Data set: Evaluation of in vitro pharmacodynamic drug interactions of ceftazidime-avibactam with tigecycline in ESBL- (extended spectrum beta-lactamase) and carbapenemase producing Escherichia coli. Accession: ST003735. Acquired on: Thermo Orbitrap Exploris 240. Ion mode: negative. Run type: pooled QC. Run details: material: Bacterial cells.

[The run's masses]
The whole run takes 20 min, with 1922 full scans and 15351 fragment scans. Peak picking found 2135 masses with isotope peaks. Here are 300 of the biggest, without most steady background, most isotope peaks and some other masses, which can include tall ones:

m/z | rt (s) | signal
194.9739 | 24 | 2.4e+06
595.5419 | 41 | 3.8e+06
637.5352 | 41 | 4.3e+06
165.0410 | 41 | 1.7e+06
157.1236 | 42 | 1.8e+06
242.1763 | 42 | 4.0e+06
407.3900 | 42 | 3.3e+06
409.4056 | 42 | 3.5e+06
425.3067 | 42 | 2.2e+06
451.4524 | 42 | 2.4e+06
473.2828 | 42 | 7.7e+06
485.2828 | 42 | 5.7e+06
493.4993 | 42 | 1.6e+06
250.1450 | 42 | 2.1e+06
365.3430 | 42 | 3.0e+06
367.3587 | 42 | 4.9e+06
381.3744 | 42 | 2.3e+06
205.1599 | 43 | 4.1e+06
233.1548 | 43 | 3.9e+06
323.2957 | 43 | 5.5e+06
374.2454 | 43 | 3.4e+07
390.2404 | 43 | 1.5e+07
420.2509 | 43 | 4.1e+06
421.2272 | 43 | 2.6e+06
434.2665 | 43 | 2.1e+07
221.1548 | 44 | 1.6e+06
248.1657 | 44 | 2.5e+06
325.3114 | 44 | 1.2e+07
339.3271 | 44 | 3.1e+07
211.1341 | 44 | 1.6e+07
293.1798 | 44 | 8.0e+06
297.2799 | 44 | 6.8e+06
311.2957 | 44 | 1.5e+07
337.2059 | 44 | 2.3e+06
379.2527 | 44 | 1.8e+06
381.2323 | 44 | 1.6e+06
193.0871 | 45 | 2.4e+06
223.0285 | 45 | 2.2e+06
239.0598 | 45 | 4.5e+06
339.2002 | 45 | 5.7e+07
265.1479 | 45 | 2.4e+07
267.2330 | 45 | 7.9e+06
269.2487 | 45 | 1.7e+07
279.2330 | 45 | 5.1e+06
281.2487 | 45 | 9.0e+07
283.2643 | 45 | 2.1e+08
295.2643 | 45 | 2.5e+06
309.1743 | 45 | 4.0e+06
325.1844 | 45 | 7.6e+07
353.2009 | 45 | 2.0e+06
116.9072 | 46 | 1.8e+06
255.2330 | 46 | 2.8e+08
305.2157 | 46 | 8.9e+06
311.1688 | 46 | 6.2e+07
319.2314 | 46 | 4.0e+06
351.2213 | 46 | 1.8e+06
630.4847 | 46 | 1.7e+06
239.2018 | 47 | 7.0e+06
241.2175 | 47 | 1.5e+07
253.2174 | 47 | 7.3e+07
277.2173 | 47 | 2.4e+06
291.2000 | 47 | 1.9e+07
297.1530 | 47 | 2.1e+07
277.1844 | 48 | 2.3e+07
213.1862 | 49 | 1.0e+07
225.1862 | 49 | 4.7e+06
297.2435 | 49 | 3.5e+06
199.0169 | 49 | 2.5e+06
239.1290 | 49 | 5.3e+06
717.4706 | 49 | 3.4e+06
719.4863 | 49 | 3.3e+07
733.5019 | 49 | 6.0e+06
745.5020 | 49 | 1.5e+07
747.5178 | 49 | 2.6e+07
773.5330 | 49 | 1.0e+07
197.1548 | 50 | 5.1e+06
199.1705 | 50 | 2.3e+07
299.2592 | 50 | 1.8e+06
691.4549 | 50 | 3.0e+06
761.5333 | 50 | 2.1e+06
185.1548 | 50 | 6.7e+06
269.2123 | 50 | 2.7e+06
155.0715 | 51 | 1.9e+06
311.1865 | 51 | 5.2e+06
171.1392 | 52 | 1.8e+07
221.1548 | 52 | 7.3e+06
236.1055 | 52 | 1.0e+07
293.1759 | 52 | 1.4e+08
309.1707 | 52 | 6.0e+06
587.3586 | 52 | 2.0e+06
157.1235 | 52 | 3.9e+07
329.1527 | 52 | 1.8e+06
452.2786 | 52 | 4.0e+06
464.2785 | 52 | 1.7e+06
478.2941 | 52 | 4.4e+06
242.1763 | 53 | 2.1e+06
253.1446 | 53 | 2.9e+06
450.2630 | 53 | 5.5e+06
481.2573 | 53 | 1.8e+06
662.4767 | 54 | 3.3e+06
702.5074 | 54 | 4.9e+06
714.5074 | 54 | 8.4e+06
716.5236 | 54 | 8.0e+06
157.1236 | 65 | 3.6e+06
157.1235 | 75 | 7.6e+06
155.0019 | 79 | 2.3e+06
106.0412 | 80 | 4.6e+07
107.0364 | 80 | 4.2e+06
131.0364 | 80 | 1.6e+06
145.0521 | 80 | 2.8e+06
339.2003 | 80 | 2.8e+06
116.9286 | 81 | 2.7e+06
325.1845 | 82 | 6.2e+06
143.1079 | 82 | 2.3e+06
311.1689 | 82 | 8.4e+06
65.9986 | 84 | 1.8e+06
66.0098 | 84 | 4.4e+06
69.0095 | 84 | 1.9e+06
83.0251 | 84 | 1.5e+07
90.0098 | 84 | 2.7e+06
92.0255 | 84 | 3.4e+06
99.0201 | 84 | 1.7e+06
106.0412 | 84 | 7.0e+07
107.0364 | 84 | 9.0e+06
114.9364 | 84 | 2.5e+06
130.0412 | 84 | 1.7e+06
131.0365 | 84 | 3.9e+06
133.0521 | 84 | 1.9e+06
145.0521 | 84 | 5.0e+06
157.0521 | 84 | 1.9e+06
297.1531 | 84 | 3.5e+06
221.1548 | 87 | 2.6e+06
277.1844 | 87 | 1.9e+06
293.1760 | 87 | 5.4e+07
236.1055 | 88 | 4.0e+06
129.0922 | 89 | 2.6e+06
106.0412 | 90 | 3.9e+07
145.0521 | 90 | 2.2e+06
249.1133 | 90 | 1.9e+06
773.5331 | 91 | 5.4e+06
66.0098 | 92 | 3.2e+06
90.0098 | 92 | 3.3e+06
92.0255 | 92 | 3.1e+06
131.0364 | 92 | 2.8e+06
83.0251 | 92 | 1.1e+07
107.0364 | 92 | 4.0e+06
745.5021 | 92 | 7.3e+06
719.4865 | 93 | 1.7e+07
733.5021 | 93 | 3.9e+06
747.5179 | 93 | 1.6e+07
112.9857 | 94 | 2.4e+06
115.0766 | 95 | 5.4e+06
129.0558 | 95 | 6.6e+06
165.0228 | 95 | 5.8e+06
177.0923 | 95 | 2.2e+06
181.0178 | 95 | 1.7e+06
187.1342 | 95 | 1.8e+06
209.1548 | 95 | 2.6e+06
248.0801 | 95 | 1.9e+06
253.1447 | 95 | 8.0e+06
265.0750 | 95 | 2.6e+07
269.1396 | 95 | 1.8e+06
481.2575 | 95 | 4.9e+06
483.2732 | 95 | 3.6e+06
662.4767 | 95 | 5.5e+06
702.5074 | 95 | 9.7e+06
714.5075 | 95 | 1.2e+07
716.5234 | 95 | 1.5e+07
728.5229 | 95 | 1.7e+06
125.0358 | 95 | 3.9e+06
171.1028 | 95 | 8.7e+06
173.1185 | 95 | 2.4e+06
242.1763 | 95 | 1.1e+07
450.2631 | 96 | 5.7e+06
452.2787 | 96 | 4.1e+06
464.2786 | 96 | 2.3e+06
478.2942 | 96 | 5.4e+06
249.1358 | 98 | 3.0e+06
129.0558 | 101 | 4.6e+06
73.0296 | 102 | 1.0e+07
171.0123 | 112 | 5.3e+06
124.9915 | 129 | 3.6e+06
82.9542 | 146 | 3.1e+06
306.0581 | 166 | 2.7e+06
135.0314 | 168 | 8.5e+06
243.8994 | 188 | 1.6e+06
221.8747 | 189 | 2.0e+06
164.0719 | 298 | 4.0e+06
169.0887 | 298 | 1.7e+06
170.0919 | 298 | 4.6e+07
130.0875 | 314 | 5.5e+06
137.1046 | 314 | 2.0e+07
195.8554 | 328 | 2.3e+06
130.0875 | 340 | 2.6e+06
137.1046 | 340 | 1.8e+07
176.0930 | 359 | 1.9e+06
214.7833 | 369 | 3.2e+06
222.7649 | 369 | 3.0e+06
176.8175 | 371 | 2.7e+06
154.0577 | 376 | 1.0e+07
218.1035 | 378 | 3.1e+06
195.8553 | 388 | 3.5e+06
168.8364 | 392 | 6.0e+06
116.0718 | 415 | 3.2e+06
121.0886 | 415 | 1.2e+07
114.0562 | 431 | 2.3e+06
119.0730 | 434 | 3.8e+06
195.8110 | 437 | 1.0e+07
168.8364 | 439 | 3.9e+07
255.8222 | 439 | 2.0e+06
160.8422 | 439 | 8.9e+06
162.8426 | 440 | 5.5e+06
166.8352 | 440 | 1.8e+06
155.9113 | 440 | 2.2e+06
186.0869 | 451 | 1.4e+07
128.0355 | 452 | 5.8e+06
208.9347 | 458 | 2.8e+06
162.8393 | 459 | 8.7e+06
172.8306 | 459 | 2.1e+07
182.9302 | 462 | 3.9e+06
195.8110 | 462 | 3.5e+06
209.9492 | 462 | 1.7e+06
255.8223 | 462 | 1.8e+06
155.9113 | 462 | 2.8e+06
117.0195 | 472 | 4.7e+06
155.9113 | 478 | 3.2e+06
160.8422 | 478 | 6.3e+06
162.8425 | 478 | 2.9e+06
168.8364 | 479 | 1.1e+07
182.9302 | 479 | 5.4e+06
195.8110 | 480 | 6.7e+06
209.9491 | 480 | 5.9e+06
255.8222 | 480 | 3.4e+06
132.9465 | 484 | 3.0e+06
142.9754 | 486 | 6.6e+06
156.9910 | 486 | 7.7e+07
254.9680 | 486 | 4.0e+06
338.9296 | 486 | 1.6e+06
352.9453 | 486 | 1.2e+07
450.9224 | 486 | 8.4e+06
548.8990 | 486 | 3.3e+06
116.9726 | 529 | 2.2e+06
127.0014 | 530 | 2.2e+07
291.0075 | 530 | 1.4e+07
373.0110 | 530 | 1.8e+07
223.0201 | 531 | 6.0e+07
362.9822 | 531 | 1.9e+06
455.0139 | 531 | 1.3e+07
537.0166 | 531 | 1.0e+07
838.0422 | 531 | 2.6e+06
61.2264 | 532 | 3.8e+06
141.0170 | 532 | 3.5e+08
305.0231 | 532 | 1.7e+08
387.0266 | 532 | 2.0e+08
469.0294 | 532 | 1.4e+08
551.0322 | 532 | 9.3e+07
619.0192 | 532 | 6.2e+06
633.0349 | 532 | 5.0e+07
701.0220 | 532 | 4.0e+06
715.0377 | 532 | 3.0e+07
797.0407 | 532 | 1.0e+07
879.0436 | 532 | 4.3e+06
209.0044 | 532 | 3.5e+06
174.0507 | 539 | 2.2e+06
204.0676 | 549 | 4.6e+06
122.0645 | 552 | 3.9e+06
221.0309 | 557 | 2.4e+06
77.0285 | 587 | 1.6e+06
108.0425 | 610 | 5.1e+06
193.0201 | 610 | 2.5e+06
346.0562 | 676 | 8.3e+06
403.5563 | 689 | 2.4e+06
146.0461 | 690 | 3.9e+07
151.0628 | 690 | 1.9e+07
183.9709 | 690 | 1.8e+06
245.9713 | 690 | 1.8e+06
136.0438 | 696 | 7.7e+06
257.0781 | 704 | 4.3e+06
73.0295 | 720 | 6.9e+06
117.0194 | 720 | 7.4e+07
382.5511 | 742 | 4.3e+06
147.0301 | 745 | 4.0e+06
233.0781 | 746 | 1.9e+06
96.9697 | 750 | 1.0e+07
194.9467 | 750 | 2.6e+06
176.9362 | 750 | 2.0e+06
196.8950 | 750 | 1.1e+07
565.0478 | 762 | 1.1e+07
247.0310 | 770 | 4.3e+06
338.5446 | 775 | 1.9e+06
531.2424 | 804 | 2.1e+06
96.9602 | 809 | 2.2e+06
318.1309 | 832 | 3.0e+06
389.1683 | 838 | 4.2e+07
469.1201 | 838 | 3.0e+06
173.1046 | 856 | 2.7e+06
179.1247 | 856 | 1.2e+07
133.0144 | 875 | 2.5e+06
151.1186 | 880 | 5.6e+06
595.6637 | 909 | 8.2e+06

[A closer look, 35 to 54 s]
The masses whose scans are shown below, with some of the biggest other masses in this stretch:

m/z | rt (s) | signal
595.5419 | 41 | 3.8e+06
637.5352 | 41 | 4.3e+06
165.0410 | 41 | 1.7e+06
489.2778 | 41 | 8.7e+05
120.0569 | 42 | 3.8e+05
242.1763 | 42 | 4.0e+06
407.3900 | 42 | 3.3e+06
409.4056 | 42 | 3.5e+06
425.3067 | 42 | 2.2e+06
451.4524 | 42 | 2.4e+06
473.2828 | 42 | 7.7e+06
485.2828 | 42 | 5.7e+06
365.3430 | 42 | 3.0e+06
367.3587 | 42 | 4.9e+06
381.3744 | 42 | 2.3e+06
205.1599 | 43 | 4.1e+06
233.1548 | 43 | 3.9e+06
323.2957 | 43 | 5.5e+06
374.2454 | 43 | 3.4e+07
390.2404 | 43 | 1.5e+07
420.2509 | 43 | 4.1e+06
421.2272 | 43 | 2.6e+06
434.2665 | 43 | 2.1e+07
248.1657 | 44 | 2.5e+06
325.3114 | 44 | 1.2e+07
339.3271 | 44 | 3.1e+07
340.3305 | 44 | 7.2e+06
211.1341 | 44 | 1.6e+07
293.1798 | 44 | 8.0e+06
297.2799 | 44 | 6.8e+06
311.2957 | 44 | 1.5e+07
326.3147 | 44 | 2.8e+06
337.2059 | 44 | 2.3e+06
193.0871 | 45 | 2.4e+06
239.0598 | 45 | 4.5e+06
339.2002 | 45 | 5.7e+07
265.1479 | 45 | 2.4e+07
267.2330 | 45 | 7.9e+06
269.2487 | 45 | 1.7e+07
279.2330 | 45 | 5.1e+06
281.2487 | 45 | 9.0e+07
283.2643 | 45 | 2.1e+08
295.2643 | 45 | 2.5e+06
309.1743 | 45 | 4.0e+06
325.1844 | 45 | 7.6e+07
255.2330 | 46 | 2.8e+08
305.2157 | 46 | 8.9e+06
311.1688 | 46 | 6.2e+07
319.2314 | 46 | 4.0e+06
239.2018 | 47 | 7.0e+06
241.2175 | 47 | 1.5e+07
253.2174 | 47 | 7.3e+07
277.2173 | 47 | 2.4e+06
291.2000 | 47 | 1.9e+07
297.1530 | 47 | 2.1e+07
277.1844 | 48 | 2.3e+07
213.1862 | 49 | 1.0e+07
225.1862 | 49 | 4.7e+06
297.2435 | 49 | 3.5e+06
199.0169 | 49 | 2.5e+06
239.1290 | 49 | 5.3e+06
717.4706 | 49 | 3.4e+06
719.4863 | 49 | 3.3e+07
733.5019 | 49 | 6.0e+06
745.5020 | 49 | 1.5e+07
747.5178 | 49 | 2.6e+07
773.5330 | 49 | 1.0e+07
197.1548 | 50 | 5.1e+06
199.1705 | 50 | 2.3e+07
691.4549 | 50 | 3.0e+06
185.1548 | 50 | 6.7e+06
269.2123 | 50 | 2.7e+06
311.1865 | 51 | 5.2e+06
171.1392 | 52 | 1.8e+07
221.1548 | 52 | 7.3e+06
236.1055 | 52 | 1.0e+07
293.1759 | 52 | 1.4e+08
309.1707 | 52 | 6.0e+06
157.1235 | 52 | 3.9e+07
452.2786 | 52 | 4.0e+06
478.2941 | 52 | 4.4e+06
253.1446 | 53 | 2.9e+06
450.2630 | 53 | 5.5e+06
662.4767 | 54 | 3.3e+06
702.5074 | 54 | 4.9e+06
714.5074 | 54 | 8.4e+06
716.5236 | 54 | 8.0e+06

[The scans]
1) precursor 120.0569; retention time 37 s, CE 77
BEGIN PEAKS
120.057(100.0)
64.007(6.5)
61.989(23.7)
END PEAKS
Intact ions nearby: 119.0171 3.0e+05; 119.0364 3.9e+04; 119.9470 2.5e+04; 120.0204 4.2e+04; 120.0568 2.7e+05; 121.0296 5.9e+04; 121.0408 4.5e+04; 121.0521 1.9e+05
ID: Composition C6H6N3-; not identified further. This scan alone may not settle the call.

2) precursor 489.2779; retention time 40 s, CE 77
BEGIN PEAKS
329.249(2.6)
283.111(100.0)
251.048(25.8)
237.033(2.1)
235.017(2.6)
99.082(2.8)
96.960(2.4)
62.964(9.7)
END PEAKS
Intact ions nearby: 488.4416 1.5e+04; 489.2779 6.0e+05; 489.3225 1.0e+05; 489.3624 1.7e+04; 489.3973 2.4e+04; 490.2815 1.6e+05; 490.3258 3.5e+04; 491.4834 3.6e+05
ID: C28H42O5P-; most likely C28H43O5P as [M-H]-. No structure assigned. Confidence 0.85. Class: Organic phosphoric acids and derivatives.
Fragment ions: 251.048 C12H12O4P-; 283.111 C14H20O4P-

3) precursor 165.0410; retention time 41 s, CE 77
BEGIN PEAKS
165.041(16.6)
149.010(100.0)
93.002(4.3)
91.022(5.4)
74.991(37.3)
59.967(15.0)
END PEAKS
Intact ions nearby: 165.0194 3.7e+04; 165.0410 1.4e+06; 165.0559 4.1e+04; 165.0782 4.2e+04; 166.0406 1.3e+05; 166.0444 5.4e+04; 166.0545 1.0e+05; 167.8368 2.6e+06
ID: Ranked ion formulas (unconfirmed): C6H13OS2-, score 0.66. The first would be C6H14OS2 as [M-H]-. Under C6H13OS2-: assigned product ions: 149.010 C5H9OS2-, 91.022 C3H7OS-, 74.991 C2H3OS-.

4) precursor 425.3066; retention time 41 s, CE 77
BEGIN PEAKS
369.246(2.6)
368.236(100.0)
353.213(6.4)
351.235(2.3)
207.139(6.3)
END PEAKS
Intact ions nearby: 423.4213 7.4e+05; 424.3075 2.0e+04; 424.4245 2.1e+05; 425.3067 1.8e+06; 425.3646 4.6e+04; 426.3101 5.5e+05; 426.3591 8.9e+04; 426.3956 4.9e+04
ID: C28H41O3-; most likely C28H42O3 as [M-H]-. No structure assigned. Confidence 0.81.
Fragment ions: 207.139 C13H19O2-; 353.213 C23H29O3- (loss of C5H12); 368.236 C24H32O3-•
Chance of each structure for C28H42O3 [M-H]-: 11% CC(C)(C)c1cc(O)cc(C(C)(C)C)c1Oc1c(C(C)(C)C)cc(O)cc1C(C)(C)C; 8% CC(C)(C)c1cc(Oc2cc(C(C)(C)C)c(O)c(C(C)(C)C)c2)cc(C(C)(C)C)c1O; 4% CC(C)(C)c1cc(Oc2cc(C(C)(C)C)c(O)cc2C(C)(C)C)c(C(C)(C)C)cc1O; 4% 3,5-dibutyl-4-(2,6-dibutyl-4-hydroxyphenoxy)phenol, CCCCc1cc(O)cc(CCCC)c1Oc1c(CCCC)cc(O)cc1CCCC; 73% none of these

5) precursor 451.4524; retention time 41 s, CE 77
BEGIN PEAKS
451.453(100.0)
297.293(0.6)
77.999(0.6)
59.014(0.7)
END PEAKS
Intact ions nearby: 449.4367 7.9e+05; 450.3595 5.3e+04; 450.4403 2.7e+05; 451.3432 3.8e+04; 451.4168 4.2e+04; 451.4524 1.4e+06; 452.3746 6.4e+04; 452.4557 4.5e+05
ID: Composition C30H59O2-; not identified further.

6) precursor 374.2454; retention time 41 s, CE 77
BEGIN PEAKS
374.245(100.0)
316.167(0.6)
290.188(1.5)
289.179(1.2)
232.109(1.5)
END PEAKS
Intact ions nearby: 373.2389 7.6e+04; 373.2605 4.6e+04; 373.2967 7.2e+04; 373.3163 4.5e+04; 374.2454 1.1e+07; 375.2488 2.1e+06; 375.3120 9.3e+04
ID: [M-H]- of C21H33N3O3; best candidate, uncertain: CC(C)(C)C(=O)Nc1cc(NC(=O)C(C)(C)C)cc(NC(=O)C(C)(C)C)c1. Confidence 0.55. Class: Benzene and substituted derivatives.
Fragment ions: 232.109 C12H14N3O2- (loss of C9H18O); 289.179 C16H23N3O2-•; 290.188 C16H24N3O2- (loss of C5H8O); 316.167 C17H22N3O3- (loss of C4H10); 374.245 C21H32N3O3- precursor
Chance of each structure for C21H33N3O3 [M-H]-: 55% CC(C)(C)C(=O)Nc1cc(NC(=O)C(C)(C)C)cc(NC(=O)C(C)(C)C)c1; 45% none of these

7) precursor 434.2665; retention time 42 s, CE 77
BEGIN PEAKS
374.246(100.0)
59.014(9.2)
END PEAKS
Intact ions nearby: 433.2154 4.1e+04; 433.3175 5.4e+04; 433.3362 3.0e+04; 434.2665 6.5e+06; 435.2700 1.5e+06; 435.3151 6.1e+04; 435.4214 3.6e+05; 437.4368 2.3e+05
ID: Elutes with scan 6, and the two masses fit one molecule, C21H33N3O3, as [M-H]- there and [M+CH3COO]- here. So this ion is probably C23H36N3O5-.
Fragment ions: 59.014 C2H3O2-; 374.246 C21H32N3O3- (loss of C2H4O2)
Chance of each structure for C21H33N3O3 [M+CH3COO]-: 49% CC(C)(C)C(=O)Nc1cc(NC(=O)C(C)(C)C)cc(NC(=O)C(C)(C)C)c1; 4% N-[3,5-bis(3-methylbutanoylamino)phenyl]-3-methylbutanamide, CC(C)CC(=O)Nc1cc(NC(=O)CC(C)C)cc(NC(=O)CC(C)C)c1; 47% none of these

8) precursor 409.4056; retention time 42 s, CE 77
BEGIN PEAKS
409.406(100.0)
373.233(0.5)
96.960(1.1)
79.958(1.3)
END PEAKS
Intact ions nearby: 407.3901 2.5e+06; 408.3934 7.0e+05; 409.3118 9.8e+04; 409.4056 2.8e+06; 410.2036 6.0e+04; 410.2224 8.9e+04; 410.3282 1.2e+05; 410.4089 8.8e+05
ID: Ion formula probably C27H53O2-.

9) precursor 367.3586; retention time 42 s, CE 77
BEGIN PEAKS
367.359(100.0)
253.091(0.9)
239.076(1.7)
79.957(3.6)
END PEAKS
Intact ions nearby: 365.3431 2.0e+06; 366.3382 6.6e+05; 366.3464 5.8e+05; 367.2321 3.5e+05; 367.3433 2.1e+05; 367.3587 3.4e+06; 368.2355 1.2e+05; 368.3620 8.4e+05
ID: Ion formula probably C24H47O2-.

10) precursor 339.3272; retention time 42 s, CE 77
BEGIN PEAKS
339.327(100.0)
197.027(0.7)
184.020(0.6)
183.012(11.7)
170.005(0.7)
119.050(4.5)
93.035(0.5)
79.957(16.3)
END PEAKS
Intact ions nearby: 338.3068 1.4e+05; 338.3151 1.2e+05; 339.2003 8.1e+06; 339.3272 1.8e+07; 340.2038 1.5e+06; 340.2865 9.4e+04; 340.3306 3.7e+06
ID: Ion formula probably C22H43O2-. May be an in-source fragment.

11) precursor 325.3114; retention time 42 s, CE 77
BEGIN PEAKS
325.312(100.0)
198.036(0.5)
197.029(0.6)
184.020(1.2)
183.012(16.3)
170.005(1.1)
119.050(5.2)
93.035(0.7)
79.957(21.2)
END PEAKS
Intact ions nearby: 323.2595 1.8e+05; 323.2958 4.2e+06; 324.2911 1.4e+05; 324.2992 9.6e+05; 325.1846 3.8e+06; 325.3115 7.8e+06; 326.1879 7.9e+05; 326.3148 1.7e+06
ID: Ion formula probably C21H41O2-.

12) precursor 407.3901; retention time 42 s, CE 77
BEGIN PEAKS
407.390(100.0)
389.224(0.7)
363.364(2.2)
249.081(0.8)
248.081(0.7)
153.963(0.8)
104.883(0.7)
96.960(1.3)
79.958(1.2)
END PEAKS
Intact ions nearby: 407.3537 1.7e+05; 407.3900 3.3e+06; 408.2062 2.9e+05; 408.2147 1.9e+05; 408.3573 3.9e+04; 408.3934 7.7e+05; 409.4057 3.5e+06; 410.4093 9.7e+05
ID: Ion formula probably C27H51O2-.

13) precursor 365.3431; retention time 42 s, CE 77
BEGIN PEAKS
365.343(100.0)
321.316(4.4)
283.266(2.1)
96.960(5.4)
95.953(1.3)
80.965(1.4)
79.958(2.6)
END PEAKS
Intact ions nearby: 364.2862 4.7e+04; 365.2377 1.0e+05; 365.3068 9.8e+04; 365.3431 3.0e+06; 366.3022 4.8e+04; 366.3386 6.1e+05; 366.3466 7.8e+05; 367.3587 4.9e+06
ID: C24H45O2-; most likely C24H46O2 as [M-H]-. No structure assigned.

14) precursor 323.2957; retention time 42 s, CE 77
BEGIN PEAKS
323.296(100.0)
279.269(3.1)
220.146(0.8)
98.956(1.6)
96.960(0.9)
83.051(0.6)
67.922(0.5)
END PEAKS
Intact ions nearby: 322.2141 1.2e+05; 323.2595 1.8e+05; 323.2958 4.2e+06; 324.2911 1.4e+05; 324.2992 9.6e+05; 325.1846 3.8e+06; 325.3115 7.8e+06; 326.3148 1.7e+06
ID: Composition C21H39O2-; not identified further. This scan alone may not settle the call.

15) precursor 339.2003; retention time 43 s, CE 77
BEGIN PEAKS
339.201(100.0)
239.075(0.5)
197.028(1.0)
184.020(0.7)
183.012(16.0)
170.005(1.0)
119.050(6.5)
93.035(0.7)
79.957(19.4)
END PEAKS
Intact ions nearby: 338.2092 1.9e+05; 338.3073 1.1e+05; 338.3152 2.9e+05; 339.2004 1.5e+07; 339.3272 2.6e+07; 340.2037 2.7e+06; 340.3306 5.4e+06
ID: Probably not a sample metabolite as such: calcium adduct ion, CaC13H35N2O3S-. Confidence 0.50. The spectrum may be mixed.

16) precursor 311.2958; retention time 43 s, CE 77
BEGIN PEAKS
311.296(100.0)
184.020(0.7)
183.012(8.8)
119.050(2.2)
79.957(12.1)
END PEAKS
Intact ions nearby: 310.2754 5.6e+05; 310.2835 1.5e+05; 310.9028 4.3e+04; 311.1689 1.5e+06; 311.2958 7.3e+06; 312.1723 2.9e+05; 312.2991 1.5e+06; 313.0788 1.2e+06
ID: C20H39O2-; most likely C20H40O2 as [M-H]-. No structure assigned.

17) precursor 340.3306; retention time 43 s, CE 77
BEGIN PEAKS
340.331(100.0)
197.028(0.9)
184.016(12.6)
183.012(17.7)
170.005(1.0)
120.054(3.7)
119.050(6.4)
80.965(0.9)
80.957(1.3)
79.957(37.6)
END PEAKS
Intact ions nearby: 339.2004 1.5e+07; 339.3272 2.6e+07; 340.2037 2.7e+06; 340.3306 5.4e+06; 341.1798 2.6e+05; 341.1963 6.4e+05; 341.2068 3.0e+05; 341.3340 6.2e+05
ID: Ion formula probably C22H43O2-. The selected precursor is its M+1 isotope peak.

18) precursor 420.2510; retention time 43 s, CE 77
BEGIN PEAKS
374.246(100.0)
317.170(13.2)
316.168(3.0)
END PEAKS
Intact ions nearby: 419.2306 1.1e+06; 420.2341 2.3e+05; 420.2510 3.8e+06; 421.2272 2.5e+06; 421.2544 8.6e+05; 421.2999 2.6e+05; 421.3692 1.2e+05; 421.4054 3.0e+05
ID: Appears at about the same time as scan 6, and together they fit one molecule, C21H33N3O3, as [M-H]- there and [M+HCOO]- here. That would make the ion C22H34N3O5-.
Fragment ions: 374.246 C21H32N3O3- (loss of CH2O2)

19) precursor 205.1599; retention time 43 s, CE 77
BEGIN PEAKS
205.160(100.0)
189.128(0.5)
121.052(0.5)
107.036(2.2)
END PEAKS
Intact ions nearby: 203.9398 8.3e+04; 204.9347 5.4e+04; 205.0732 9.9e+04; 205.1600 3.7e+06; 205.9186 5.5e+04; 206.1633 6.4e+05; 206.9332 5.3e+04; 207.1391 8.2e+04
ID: C14H21O-; most likely C14H22O as [M-H]-. No structure assigned.

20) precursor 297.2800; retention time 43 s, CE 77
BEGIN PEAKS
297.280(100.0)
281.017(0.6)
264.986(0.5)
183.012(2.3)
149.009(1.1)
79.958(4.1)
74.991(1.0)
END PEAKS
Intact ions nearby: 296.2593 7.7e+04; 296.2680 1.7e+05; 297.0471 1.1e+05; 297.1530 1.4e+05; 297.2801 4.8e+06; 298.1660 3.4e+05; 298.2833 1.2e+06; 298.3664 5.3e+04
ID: Composition C19H37O2-; not identified further.

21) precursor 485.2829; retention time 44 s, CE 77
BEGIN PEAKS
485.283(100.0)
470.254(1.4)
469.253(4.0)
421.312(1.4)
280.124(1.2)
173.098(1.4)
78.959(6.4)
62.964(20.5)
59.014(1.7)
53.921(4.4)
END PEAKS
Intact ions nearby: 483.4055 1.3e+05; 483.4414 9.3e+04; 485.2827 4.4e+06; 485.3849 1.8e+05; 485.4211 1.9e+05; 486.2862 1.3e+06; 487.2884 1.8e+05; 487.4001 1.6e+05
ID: C29H42O4P-; most likely C29H43O4P as [M-H]-. No structure assigned. Confidence 0.90.
Fragment ions: 78.959 O3P-; 173.098 C12H13O-; 469.253 C28H38O4P- (loss of CH4); 485.283 C29H42O4P- precursor
Chance of each structure for C29H43O4P [M-H]-: 34% CC(C)(C)c1cc2c(c(C(C)(C)C)c1)OP(=O)(O)Oc1c(cc(C(C)(C)C)cc1C(C)(C)C)C2; 6% CC(C)(C)c1cc(C(C)(C)C)c2cc1Cc1cc(c(C(C)(C)C)cc1C(C)(C)C)OP(=O)(O)O2; 5% CC(C)(C)c1c2ccc(c1C(C)(C)C)OP(=O)(O)Oc1ccc(c(C(C)(C)C)c1C(C)(C)C)C2; 5% CC(C)(C)c1cc2c(c(C(C)(C)C)c1)OP(O)Oc1c(cc(C(C)(C)C)c(O)c1C(C)(C)C)C2 (in silico); 50% none of these

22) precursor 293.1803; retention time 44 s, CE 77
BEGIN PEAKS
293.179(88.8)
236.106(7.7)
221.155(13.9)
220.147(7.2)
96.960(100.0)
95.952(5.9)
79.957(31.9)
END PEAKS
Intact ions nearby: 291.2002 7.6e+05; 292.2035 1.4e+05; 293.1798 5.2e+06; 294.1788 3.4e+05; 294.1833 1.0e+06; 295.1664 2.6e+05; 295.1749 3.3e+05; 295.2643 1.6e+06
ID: [M-H]- of C14H30O4S; a weak lead is Myristyl sulfate, CCCCCCCCCCCCCCOS(=O)(=O)O or something close to it. Confidence 0.51. Class: Organic sulfuric acids and derivatives.
Fragment ions: 96.960 HO4S- (loss of C14H28); 221.155 C14H21O2-; 293.179 C14H29O4S- precursor

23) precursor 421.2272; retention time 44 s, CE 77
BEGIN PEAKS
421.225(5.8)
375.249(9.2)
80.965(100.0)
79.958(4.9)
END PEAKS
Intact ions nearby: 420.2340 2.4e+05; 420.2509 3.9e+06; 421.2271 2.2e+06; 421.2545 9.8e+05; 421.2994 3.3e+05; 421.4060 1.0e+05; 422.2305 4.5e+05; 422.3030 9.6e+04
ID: [M-H]- of C20H38O7S; best candidate, uncertain: Docusate, CCCCC(CC)COC(=O)CC(C(=O)OCC(CC)CCCC)S(=O)(=O)O. Confidence 0.52. Class: Fatty Acyls.
Fragment ions: 80.965 HO3S-; 421.225 C20H37O7S- precursor
Chance of each structure for C20H38O7S [M-H]-: 52% Docusate, CCCCC(CC)COC(=O)CC(C(=O)OCC(CC)CCCC)S(=O)(=O)O; 10% 1,4-dioctoxy-1,4-dioxobutane-2-sulfonic acid, CCCCCCCCOC(=O)CC(C(=O)OCCCCCCCC)S(=O)(=O)O; 6% CC(COC(=O)CC(C(=O)OCC(C)CC(C)(C)C)S(=O)(=O)O)CC(C)(C)C; 5% CCCC(C)C(CC)OC(=O)CC(C(=O)OC(CC)C(C)CCC)S(=O)(=O)O; 27% none of these

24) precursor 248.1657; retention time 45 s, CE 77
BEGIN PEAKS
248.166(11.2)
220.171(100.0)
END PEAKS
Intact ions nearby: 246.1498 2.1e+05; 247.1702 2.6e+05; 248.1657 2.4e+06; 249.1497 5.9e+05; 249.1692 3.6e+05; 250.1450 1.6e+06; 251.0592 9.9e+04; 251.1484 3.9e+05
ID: Ion formula probably C15H22NO2-. This scan alone may not settle the call. Confidence 0.80.
Fragment ions: 220.171 C14H22NO- (loss of CO); 248.166 C15H22NO2- precursor

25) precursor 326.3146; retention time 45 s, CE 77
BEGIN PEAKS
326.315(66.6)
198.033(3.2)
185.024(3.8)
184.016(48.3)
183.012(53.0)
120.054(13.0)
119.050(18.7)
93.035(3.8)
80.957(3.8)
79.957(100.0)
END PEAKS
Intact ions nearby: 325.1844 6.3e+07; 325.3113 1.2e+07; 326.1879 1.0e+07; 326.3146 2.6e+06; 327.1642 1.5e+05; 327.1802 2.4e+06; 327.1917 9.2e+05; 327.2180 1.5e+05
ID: Ion formula probably C21H41O2-. The selected precursor is its M+1 isotope peak. The spectrum may be mixed.

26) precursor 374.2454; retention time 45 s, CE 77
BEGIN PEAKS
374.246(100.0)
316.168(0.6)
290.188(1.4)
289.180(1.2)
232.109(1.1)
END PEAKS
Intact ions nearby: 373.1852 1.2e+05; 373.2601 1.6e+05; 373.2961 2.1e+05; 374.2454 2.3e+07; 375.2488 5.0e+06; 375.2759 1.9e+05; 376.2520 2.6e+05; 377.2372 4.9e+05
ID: [M-H]- of C21H33N3O3; best candidate, uncertain: CC(C)(C)C(=O)Nc1cc(NC(=O)C(C)(C)C)cc(NC(=O)C(C)(C)C)c1. Confidence 0.55. Class: Benzene and substituted derivatives.
Fragment ions: 232.109 C12H14N3O2- (loss of C9H18O); 289.180 C16H23N3O2-•; 290.188 C16H24N3O2- (loss of C5H8O); 316.168 C17H22N3O3- (loss of C4H10); 374.246 C21H32N3O3- precursor
Chance of each structure for C21H33N3O3 [M-H]-: 55% CC(C)(C)C(=O)Nc1cc(NC(=O)C(C)(C)C)cc(NC(=O)C(C)(C)C)c1; 45% none of these

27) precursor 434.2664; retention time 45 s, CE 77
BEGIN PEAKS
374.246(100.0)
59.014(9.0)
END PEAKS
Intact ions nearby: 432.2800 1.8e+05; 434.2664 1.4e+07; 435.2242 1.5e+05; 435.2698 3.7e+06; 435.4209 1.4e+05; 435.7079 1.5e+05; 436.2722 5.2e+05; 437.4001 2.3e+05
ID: Appears at about the same time as scan 6, and together they fit one molecule, C21H33N3O3, as [M-H]- there and [M+CH3COO]- here. So this ion is probably C23H36N3O5-.
Fragment ions: 59.014 C2H3O2-; 374.246 C21H32N3O3- (loss of C2H4O2)
Chance of each structure for C21H33N3O3 [M+CH3COO]-: 49% CC(C)(C)C(=O)Nc1cc(NC(=O)C(C)(C)C)cc(NC(=O)C(C)(C)C)c1; 4% N-[3,5-bis(3-methylbutanoylamino)phenyl]-3-methylbutanamide, CC(C)CC(=O)Nc1cc(NC(=O)CC(C)C)cc(NC(=O)CC(C)C)c1; 47% none of these

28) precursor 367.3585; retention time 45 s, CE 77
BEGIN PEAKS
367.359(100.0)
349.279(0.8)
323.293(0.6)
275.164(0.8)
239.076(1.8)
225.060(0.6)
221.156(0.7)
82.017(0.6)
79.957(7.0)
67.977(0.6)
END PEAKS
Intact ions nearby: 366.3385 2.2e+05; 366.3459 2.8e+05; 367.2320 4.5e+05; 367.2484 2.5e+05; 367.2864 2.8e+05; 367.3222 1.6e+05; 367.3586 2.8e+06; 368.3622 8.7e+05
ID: Ion formula probably C24H47O2-. This scan alone may not settle the call.

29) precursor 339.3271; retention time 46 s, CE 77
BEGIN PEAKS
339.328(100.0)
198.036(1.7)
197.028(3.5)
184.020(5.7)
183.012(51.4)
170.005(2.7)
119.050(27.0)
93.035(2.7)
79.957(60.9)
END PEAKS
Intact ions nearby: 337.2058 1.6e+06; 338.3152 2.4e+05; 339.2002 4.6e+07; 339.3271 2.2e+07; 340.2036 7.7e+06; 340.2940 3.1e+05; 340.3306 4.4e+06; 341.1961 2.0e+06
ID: Ion formula probably C22H43O2-. May be an in-source fragment. The spectrum may be mixed.

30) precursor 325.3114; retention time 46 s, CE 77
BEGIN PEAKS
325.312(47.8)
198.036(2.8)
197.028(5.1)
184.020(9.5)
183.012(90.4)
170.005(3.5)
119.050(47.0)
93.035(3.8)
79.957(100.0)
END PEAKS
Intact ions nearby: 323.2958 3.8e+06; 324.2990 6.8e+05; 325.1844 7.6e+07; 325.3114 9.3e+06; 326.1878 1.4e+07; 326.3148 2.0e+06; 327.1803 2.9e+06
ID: Ion formula probably C21H41O2-. The spectrum may be mixed.

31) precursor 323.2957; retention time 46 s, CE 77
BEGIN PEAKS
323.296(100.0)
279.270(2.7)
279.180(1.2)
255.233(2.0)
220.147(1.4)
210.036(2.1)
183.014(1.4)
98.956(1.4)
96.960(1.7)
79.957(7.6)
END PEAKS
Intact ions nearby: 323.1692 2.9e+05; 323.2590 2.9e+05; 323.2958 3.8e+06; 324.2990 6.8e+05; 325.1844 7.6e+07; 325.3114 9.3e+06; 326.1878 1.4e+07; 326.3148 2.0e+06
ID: C21H39O2-; most likely C21H40O2 as [M-H]-. No structure assigned.

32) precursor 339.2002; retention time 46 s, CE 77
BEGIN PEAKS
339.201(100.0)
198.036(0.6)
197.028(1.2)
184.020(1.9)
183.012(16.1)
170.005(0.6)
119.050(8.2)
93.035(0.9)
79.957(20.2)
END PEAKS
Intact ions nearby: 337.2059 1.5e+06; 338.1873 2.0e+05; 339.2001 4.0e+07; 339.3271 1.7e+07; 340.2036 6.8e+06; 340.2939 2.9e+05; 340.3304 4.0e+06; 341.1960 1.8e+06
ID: Probably not a sample metabolite as such: calcium adduct ion, CaC13H35N2O3S-. Confidence 0.50.

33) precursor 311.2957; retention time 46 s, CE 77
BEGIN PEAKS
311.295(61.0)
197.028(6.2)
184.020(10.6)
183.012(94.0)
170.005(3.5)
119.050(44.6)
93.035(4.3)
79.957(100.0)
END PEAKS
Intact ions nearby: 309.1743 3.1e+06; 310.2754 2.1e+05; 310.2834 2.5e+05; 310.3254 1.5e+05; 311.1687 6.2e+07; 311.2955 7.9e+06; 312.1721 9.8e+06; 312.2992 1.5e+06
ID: C20H39O2-; most likely C20H40O2 as [M-H]-. No structure assigned. The spectrum may be mixed.

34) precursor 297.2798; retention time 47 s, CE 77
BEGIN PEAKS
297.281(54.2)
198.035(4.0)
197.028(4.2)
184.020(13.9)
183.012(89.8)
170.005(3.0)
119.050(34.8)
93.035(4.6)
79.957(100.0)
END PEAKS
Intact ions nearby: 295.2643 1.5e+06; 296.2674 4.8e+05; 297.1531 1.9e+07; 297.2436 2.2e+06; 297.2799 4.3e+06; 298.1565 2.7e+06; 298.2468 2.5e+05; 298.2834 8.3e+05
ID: Composition C19H37O2-; not identified further. The spectrum may be mixed.

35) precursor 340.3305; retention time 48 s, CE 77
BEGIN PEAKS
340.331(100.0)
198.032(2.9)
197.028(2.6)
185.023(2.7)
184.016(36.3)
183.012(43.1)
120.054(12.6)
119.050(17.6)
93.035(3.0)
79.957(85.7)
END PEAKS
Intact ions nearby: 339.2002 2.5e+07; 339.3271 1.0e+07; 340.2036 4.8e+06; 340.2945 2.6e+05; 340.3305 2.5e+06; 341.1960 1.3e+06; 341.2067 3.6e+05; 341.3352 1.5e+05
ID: Composition C22H43O2-; not identified further. The selected precursor is its M+1 isotope peak. The spectrum may be mixed.

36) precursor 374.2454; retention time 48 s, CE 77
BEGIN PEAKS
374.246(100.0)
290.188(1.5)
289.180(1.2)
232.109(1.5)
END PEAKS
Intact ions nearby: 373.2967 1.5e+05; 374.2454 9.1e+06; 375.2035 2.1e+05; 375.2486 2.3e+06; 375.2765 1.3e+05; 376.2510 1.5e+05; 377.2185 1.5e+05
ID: C21H32N3O3-; most likely C21H33N3O3 as [M-H]-. No structure assigned. Confidence 0.79. Class: Benzene and substituted derivatives.
Fragment ions: 232.109 C12H14N3O2- (loss of C9H18O); 289.180 C16H23N3O2-•; 290.188 C16H24N3O2- (loss of C5H8O); 374.246 C21H32N3O3- precursor
Chance of each structure for C21H33N3O3 [M-H]-: 46% CC(C)(C)C(=O)Nc1cc(NC(=O)C(C)(C)C)cc(NC(=O)C(C)(C)C)c1; 7% CC(C)(C)C(=O)Nc1ccc(NC(=O)C(C)(C)C)c(NC(=O)C(C)(C)C)c1; 5% N-[3,5-bis(2-methylbutanoylamino)phenyl]-2-methylbutanamide, CCC(C)C(=O)Nc1cc(NC(=O)C(C)CC)cc(NC(=O)C(C)CC)c1; 42% none of these

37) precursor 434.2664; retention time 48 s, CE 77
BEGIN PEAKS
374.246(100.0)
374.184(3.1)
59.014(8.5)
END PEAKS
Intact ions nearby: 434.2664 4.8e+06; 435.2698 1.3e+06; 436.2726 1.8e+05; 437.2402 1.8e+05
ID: Appears at about the same time as scan 6, and the two masses fit one molecule, C21H33N3O3, as [M-H]- there and [M+CH3COO]- here. That would make the ion C23H36N3O5-.
Fragment ions: 59.014 C2H3O2-; 374.246 C21H32N3O3- (loss of C2H4O2)
Chance of each structure for C21H33N3O3 [M+CH3COO]-: 49% CC(C)(C)C(=O)Nc1cc(NC(=O)C(C)(C)C)cc(NC(=O)C(C)(C)C)c1; 4% N-[3,5-bis(3-methylbutanoylamino)phenyl]-3-methylbutanamide, CC(C)CC(=O)Nc1cc(NC(=O)CC(C)C)cc(NC(=O)CC(C)C)c1; 47% none of these

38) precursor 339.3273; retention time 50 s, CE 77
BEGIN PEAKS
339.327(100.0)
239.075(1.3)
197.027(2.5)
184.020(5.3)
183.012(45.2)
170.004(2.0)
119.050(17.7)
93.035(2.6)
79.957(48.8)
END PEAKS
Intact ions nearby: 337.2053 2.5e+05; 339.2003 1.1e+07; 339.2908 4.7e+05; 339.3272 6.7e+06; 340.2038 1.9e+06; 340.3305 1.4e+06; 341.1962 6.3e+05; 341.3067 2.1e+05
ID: Ion formula probably C22H43O2-. The spectrum may be mixed.

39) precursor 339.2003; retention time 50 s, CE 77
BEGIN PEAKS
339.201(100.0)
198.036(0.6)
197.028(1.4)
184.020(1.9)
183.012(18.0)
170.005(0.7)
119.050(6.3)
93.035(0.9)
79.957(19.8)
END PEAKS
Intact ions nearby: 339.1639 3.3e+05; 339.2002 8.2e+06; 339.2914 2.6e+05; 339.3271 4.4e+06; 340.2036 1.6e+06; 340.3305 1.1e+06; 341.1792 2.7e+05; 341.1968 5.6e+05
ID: Probably not a sample metabolite as such: calcium adduct ion, CaC13H35N2O3S-. Confidence 0.50.

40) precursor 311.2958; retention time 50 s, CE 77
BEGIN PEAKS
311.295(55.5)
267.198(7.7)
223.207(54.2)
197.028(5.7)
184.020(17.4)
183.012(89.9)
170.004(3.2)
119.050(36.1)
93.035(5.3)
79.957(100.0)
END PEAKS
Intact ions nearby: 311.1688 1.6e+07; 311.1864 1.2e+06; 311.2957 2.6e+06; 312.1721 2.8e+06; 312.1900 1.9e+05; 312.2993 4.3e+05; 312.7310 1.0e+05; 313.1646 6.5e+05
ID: Ion formula probably C20H39O2-. The spectrum may be mixed.

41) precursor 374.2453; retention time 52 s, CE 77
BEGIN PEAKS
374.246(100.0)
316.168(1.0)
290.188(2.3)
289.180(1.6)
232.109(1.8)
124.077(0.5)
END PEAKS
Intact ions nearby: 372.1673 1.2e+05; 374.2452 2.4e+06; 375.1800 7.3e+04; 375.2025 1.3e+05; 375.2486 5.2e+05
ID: Ion formula probably C21H32N3O3-. Confidence 0.72. Class: Benzene and substituted derivatives.
Fragment ions: 124.077 C7H10NO-; 232.109 C12H14N3O2- (loss of C9H18O); 289.180 C16H23N3O2-•; 290.188 C16H24N3O2- (loss of C5H8O); 316.168 C17H22N3O3- (loss of C4H10); 374.246 C21H32N3O3- precursor

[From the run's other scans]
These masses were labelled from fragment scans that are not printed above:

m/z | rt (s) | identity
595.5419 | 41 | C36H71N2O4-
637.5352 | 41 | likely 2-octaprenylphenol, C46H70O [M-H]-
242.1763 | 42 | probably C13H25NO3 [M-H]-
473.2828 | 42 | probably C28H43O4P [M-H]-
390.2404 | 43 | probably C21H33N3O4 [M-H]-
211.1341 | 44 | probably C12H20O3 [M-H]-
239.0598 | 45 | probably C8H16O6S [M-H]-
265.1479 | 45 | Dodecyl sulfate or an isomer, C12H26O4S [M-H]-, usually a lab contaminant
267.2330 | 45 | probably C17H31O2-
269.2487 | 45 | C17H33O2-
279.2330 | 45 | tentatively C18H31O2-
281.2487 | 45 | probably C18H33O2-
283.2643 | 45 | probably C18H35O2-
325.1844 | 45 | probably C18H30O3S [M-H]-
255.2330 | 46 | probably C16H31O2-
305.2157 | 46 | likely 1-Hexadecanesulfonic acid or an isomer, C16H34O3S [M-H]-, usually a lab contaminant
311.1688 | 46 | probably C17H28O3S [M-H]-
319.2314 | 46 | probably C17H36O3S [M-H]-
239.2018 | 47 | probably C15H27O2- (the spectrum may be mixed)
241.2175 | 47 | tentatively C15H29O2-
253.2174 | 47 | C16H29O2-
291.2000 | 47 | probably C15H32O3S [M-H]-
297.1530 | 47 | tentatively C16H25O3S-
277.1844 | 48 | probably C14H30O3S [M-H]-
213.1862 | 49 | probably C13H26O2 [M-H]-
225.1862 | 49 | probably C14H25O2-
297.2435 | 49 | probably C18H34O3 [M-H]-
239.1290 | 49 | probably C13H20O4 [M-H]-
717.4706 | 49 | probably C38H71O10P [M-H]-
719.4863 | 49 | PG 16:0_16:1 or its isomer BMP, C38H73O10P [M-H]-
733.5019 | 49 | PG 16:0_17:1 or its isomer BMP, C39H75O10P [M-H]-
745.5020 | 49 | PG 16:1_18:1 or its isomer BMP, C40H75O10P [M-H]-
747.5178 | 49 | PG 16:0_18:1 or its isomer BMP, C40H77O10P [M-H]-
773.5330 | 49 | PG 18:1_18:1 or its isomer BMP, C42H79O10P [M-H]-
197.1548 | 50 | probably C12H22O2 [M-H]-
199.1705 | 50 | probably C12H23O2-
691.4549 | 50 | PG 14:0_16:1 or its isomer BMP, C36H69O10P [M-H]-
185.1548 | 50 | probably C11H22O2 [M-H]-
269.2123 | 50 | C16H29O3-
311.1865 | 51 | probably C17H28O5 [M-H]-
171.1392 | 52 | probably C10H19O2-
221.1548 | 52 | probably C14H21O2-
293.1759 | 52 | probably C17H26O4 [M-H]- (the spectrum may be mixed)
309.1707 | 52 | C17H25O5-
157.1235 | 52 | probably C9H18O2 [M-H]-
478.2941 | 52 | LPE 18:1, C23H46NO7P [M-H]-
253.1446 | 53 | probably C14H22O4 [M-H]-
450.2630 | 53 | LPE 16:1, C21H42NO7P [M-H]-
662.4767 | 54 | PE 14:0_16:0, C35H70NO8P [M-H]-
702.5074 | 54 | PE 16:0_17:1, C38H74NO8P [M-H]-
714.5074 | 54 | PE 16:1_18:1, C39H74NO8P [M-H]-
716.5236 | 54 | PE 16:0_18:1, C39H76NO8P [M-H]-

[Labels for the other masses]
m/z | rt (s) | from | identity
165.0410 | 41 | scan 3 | no label
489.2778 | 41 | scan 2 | probably C28H43O5P [M-H]-
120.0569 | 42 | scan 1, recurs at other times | probably C6H6N3- (perhaps background, or a peak's tail)
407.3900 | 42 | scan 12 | tentatively C27H51O2-
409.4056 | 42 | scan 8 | tentatively C27H53O2-
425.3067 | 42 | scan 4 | probably C28H42O3 [M-H]-
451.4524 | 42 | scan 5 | probably C30H59O2-
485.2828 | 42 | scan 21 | probably C29H43O4P [M-H]-
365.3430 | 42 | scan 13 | probably C24H46O2 [M-H]-
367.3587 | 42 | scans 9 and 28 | tentatively C24H47O2-
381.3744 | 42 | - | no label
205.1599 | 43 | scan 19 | probably C14H22O [M-H]-
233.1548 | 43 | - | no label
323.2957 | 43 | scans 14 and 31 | probably C21H40O2 [M-H]-
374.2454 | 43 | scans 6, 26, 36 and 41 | tentatively CC(C)(C)C(=O)Nc1cc(NC(=O)C(C)(C)C)cc(NC(=O)C(C)(C)C)c1, C21H33N3O3 [M-H]-, usually a lab contaminant
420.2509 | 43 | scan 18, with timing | probably [M+HCOO]- of the molecule that gives 374.2454 (C21H33N3O3), usually a lab contaminant
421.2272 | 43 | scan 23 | tentatively Docusate, C20H38O7S [M-H]-, usually a lab contaminant
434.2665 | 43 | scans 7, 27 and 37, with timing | probably [M+CH3COO]- of the molecule that gives 374.2454 (C21H33N3O3), usually a lab contaminant
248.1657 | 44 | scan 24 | tentatively C15H22NO2-
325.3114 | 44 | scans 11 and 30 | tentatively C21H41O2-
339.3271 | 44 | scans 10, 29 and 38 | tentatively C22H43O2-
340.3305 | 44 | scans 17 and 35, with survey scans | probably an isotope peak of 339.3271
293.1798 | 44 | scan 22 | tentatively Myristyl sulfate or an isomer, C14H30O4S [M-H]-, usually a lab contaminant
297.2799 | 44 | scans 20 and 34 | probably C19H37O2-
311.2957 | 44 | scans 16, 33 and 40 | probably C20H40O2 [M-H]-
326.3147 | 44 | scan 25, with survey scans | probably an isotope peak of 325.3114
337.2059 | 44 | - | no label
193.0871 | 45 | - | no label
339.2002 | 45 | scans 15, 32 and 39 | probably a calcium adduct ion
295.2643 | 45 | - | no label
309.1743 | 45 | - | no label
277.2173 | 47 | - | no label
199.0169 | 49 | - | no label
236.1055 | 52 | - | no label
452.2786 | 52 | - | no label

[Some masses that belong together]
- At 43 s, 3 masses probably come from one molecule, tentatively CC(C)(C)C(=O)Nc1cc(NC(=O)C(C)(C)C)cc(NC(=O)C(C)(C)C)c1 (C21H33N3O3), usually a lab contaminant: 374.2454 [M-H]-, 420.2509 [M+HCOO]- and 434.2665 [M+CH3COO]-.